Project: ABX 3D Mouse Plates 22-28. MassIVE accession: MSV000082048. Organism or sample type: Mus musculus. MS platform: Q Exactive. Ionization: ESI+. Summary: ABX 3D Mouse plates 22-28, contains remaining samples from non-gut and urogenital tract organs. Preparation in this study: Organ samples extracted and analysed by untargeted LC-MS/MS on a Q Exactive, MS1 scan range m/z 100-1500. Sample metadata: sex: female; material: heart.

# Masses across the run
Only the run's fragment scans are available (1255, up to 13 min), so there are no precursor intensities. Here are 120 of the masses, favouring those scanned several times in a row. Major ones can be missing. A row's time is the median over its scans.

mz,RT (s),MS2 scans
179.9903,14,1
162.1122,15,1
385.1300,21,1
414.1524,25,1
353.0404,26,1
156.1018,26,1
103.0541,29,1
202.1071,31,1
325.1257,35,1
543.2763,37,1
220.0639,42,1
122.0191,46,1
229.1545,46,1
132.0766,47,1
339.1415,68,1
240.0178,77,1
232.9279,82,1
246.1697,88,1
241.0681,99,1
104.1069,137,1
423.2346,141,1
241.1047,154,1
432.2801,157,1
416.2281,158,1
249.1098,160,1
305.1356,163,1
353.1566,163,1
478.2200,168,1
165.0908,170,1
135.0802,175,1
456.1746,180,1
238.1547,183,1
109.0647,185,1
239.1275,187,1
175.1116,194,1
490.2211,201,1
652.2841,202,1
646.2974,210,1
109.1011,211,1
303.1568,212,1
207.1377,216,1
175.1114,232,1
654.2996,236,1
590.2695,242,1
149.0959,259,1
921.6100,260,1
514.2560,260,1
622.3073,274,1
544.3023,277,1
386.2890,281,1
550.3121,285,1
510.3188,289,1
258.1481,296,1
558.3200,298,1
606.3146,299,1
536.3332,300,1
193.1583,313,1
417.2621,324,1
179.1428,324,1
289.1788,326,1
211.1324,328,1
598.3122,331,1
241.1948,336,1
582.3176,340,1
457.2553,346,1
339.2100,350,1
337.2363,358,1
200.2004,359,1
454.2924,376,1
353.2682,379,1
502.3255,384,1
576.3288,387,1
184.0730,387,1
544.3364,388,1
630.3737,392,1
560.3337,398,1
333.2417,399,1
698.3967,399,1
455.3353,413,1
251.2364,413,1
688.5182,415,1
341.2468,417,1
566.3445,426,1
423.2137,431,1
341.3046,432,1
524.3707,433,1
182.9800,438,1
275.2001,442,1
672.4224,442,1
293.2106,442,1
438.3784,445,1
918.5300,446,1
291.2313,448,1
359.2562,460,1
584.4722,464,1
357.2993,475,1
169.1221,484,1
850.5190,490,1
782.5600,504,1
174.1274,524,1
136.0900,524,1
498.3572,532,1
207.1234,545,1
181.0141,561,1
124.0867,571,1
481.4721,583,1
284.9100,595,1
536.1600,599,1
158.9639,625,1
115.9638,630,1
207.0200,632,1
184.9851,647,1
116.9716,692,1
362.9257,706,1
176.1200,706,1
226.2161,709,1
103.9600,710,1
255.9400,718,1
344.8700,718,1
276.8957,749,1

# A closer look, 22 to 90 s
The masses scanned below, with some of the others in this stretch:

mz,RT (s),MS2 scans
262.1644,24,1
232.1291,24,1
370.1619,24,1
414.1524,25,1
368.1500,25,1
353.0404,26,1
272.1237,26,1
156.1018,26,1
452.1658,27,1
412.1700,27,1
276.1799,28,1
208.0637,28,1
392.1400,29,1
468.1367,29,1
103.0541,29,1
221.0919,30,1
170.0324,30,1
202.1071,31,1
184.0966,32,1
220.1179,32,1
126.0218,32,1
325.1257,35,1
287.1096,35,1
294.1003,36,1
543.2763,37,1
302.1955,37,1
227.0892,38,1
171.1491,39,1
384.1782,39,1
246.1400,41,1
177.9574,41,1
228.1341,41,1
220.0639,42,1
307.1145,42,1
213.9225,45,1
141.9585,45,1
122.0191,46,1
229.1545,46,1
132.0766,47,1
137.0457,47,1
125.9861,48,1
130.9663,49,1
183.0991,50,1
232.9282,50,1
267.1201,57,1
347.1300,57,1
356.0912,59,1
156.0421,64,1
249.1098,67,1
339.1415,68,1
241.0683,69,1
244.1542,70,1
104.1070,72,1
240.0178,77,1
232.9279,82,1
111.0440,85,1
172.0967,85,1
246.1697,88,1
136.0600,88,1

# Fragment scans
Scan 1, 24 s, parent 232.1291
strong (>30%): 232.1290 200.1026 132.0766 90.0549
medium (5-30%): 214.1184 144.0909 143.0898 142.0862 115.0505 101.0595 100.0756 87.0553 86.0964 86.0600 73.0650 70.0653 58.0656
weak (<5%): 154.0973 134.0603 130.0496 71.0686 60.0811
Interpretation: C9H18N3O4+; most likely C9H17N3O4 as [M+H]+. No structure assigned. Likely class: Carboxylic acids and derivatives.
Peaks: 58.0656 C3H8N+; 60.0811 C3H10N+; 70.0653 C4H8N+; 73.0650 C4H9O+; 86.0600 C4H8NO+; 86.0964 C5H12N+; 87.0553 C3H7N2O+; 90.0549 C3H8NO2+; 100.0756 C5H10NO+; 101.0595 C5H9O2+; 115.0505 C4H7N2O2+; 130.0496 C5H8NO3+; 132.0766 C4H10N3O2+; 142.0862 C7H12NO2+ loss of C2H6N2O2; 200.1026 C8H14N3O3+ loss of CH4O; 214.1184 C9H16N3O3+ loss of H2O; 232.1290 C9H18N3O4+ precursor

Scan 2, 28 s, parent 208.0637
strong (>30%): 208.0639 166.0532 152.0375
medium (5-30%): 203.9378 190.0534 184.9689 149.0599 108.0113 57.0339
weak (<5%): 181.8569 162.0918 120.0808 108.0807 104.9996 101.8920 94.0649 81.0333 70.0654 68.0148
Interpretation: Tentative composition C7H14NO4S+. This ion alone may not settle the call.
Peaks: 57.0339 C3H5O+; 94.0649 C6H8N+; 108.0113 C2H6NO2S+; 108.0807 C7H10N+; 152.0375 C4H10NO3S+ loss of C3H4O; 166.0532 C5H12NO3S+ loss of C2H2O; 190.0534 C7H12NO3S+ loss of H2O; 208.0639 C7H14NO4S+ precursor

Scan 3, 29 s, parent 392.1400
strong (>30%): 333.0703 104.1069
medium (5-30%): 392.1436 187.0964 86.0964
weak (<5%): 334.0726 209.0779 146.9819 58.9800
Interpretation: Low-mass fragments fit 104.1069 C5H14NO+, 86.0964 C5H12N+. Commonly read as 104.1069 (choline), 86.0964 (leucine or isoleucine immonium), though other structures fit. No formula scored well. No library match.

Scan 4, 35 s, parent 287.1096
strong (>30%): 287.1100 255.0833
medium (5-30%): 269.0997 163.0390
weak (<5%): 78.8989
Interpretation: C11H20NaO7+; most likely C11H20O7 as [M+Na]+. No structure assigned.
Peaks: 163.0390 C9H7O3+; 255.0833 C10H16NaO6+ loss of CH4O; 269.0997 C11H18NaO6+ loss of H2O; 287.1100 C11H20NaO7+ precursor

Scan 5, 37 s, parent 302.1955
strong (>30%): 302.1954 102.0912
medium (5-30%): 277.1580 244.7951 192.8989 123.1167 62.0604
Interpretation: C15H28NO5+; most likely C15H27NO5 as [M+H]+. No structure assigned.
Candidates for C15H27NO5 [M+H]+, with the chance of each: CC1(C)CC(OC(=O)CCC(=O)O)CC(C)(C)N1CCO 0.51; not listed 0.49
Peaks: 62.0604 C2H8NO+; 102.0912 C5H12NO+; 123.1167 C9H15+; 302.1954 C15H28NO5+ precursor

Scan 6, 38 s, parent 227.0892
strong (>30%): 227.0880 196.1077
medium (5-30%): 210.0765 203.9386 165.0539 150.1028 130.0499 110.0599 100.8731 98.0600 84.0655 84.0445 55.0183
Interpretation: Low-mass fragments fit 150.1028 C8H12N3+, 110.0599 C6H8NO+, 98.0600 C5H8NO+, 84.0445 C4H6NO+, 55.0183 C3H3O+. No formula scored well. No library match.

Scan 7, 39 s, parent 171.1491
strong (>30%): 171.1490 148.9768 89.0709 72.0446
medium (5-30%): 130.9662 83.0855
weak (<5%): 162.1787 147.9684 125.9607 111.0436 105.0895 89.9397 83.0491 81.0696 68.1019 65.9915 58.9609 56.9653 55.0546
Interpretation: [M+H]+ of C9H18N2O; best candidate, uncertain: 3-Cyclohexyl-1,1-dimethylurea, CN(C)C(=O)NC1CCCCC1.
Candidates for C9H18N2O [M+H]+, with the chance of each: 3-Cyclohexyl-1,1-dimethylurea, CN(C)C(=O)NC1CCCCC1 0.58; not listed 0.42
Peaks: 72.0446 C3H6NO+ loss of C6H13N; 83.0855 C6H11+ loss of C3H8N2O; 89.0709 C3H9N2O+ loss of C6H10; 171.1490 C9H19N2O+ precursor

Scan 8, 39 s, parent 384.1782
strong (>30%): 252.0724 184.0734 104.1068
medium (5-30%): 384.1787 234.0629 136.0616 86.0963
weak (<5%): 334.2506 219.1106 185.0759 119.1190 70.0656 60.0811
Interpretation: Tentatively the lipid LPC 7:1;O (C15H30NO8P, [M+H]+). A better scan would help confirm this.
Peaks: 70.0656 C4H8N+; 86.0963 C5H12N+; 104.1068 C5H14NO+; 184.0734 C5H15NO4P+; 384.1787 C15H31NO8P+ precursor

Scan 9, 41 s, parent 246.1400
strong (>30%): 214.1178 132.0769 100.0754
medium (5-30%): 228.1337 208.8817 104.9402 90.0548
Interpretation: No formula scored well. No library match.

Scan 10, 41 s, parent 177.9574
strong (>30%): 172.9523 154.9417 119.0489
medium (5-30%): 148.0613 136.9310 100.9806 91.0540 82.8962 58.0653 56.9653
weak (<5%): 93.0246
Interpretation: Likely inorganic or metal-containing ion.

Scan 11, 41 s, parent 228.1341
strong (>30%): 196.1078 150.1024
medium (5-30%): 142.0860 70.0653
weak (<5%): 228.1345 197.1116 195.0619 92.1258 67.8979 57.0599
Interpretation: Tentative composition C10H18N3O3+. This ion alone may not settle the call.
Peaks: 70.0653 C4H8N+; 142.0860 C7H12NO2+ loss of C3H6N2O; 150.1024 C8H12N3+ loss of C2H6O3; 196.1078 C9H14N3O2+ loss of CH4O; 228.1345 C10H18N3O3+ precursor

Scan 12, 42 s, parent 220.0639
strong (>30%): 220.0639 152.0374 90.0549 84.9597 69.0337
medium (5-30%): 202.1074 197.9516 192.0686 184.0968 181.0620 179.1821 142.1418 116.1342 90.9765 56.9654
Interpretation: Neutral losses: CO to 192.0686. Low-mass fragments fit 90.0549 C3H8NO2+, 69.0337 C4H5O+. Candidate ion formulas, none certain: C8H14NO4S+, score 0.17. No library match.

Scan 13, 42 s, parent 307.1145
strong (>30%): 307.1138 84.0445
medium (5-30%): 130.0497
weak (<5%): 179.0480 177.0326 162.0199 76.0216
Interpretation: Tentative composition C14H20NaO6+. This ion alone may not settle the call.

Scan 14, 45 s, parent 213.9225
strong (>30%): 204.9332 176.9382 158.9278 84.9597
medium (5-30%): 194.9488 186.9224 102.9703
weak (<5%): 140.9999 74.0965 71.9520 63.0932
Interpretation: Likely inorganic or metal-containing ion.

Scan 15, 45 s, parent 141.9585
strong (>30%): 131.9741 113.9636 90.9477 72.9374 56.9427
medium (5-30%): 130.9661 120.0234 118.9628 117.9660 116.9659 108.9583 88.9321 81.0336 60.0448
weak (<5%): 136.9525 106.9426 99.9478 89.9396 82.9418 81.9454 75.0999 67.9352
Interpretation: Likely inorganic or metal-containing ion.

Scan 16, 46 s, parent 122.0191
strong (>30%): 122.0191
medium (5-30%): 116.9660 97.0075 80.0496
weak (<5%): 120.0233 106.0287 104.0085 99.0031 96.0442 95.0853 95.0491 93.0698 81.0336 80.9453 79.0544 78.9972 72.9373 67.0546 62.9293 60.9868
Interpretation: Neutral losses: H2O to 104.0085. No formula scored well. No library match.

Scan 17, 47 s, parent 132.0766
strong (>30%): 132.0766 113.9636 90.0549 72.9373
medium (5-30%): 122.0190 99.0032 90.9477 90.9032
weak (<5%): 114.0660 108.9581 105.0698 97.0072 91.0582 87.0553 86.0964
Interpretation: Likely Creatine, CN(CC(=O)O)C(=N)N or a close isomer (C4H9N3O2, [M+H]+).

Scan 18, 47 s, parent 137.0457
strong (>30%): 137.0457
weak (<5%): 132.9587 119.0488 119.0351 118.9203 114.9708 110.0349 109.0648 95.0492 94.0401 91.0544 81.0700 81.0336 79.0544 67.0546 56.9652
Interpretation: C5H5N4O+; most likely C5H4N4O as [M+H]+. No structure assigned.

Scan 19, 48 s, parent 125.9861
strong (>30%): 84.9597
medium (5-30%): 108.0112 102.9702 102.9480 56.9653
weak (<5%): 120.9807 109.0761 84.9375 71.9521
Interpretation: Likely inorganic or metal-containing ion. A better scan would help confirm this.

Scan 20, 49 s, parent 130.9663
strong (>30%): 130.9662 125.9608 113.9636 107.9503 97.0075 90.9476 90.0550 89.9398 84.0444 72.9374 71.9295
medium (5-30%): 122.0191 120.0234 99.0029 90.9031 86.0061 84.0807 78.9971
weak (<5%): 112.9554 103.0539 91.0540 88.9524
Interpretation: Likely iron adduct ion: FeC2H5NO2+.

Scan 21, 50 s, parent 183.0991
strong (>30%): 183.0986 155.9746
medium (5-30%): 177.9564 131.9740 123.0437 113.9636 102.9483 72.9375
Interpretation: Likely inorganic or metal-containing ion. A better scan would help confirm this.

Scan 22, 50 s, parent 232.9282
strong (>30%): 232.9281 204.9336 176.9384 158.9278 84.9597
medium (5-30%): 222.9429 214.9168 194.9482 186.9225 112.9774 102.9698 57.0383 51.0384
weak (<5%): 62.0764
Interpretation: Likely inorganic or metal-containing ion.

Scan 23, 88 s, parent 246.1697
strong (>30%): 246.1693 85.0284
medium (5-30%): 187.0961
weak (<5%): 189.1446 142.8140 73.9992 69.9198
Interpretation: Tentative composition C12H24NO4+.
Peaks: 85.0284 C4H5O2+; 187.0961 C9H15O4+ loss of C3H9N; 246.1693 C12H24NO4+ precursor

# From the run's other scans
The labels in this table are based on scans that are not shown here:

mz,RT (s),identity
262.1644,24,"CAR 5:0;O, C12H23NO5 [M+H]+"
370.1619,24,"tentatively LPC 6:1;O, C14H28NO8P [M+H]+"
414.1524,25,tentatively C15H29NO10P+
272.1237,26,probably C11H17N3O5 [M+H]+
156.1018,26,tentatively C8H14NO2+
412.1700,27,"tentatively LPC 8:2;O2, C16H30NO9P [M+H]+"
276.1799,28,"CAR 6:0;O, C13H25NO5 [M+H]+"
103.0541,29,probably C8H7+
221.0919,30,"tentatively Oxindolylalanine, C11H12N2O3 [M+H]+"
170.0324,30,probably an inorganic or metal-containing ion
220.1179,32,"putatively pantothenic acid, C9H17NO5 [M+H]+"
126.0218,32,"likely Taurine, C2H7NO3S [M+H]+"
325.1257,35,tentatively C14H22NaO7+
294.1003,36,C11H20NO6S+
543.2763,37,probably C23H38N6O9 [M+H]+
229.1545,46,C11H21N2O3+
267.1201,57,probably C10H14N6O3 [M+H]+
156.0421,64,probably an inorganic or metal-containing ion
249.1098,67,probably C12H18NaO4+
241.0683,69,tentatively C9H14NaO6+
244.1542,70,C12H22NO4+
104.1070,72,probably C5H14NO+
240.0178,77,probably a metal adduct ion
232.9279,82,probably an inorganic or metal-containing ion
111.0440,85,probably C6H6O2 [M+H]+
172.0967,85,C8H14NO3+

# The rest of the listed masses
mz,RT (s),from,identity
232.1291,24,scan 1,probably C9H17N3O4 [M+H]+
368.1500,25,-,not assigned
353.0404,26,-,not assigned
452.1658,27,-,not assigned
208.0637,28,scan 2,tentatively C7H14NO4S+
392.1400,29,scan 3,not assigned
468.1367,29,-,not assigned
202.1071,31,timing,probably [M+H-H2O]+ of the molecule that gives 220.1179 (putatively pantothenic acid)
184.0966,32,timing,probably [M+H-2H2O]+ of the molecule that gives 220.1179 (putatively pantothenic acid)
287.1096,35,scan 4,probably C11H20O7 [M+Na]+
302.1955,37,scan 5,probably C15H27NO5 [M+H]+
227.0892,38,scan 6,not assigned
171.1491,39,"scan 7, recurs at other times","tentatively 3-Cyclohexyl-1,1-dimethylurea, C9H18N2O [M+H]+ (perhaps background, or a peak's tail)"
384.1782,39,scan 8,"tentatively LPC 7:1;O, C15H30NO8P [M+H]+"
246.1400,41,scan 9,not assigned
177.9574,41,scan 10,probably an inorganic or metal-containing ion
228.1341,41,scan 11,tentatively C10H18N3O3+
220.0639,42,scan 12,not assigned
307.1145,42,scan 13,tentatively C14H20NaO6+
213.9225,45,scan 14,probably an inorganic or metal-containing ion
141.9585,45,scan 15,probably an inorganic or metal-containing ion
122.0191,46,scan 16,not assigned
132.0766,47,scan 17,"likely Creatine or an isomer, C4H9N3O2 [M+H]+"
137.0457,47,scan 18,probably C5H4N4O [M+H]+
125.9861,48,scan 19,probably an inorganic or metal-containing ion
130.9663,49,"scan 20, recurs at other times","probably an iron adduct ion (perhaps background, or a peak's tail)"
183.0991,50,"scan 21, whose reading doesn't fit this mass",not assigned
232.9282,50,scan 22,probably an inorganic or metal-containing ion
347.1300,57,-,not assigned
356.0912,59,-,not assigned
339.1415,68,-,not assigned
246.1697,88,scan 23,tentatively C12H24NO4+
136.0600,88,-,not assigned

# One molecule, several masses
- At 32 s, 3 masses probably come from one molecule, putatively pantothenic acid (C9H17NO5): 220.1179 [M+H]+, 202.1071 [M+H-H2O]+ and 184.0966 [M+H-2H2O]+.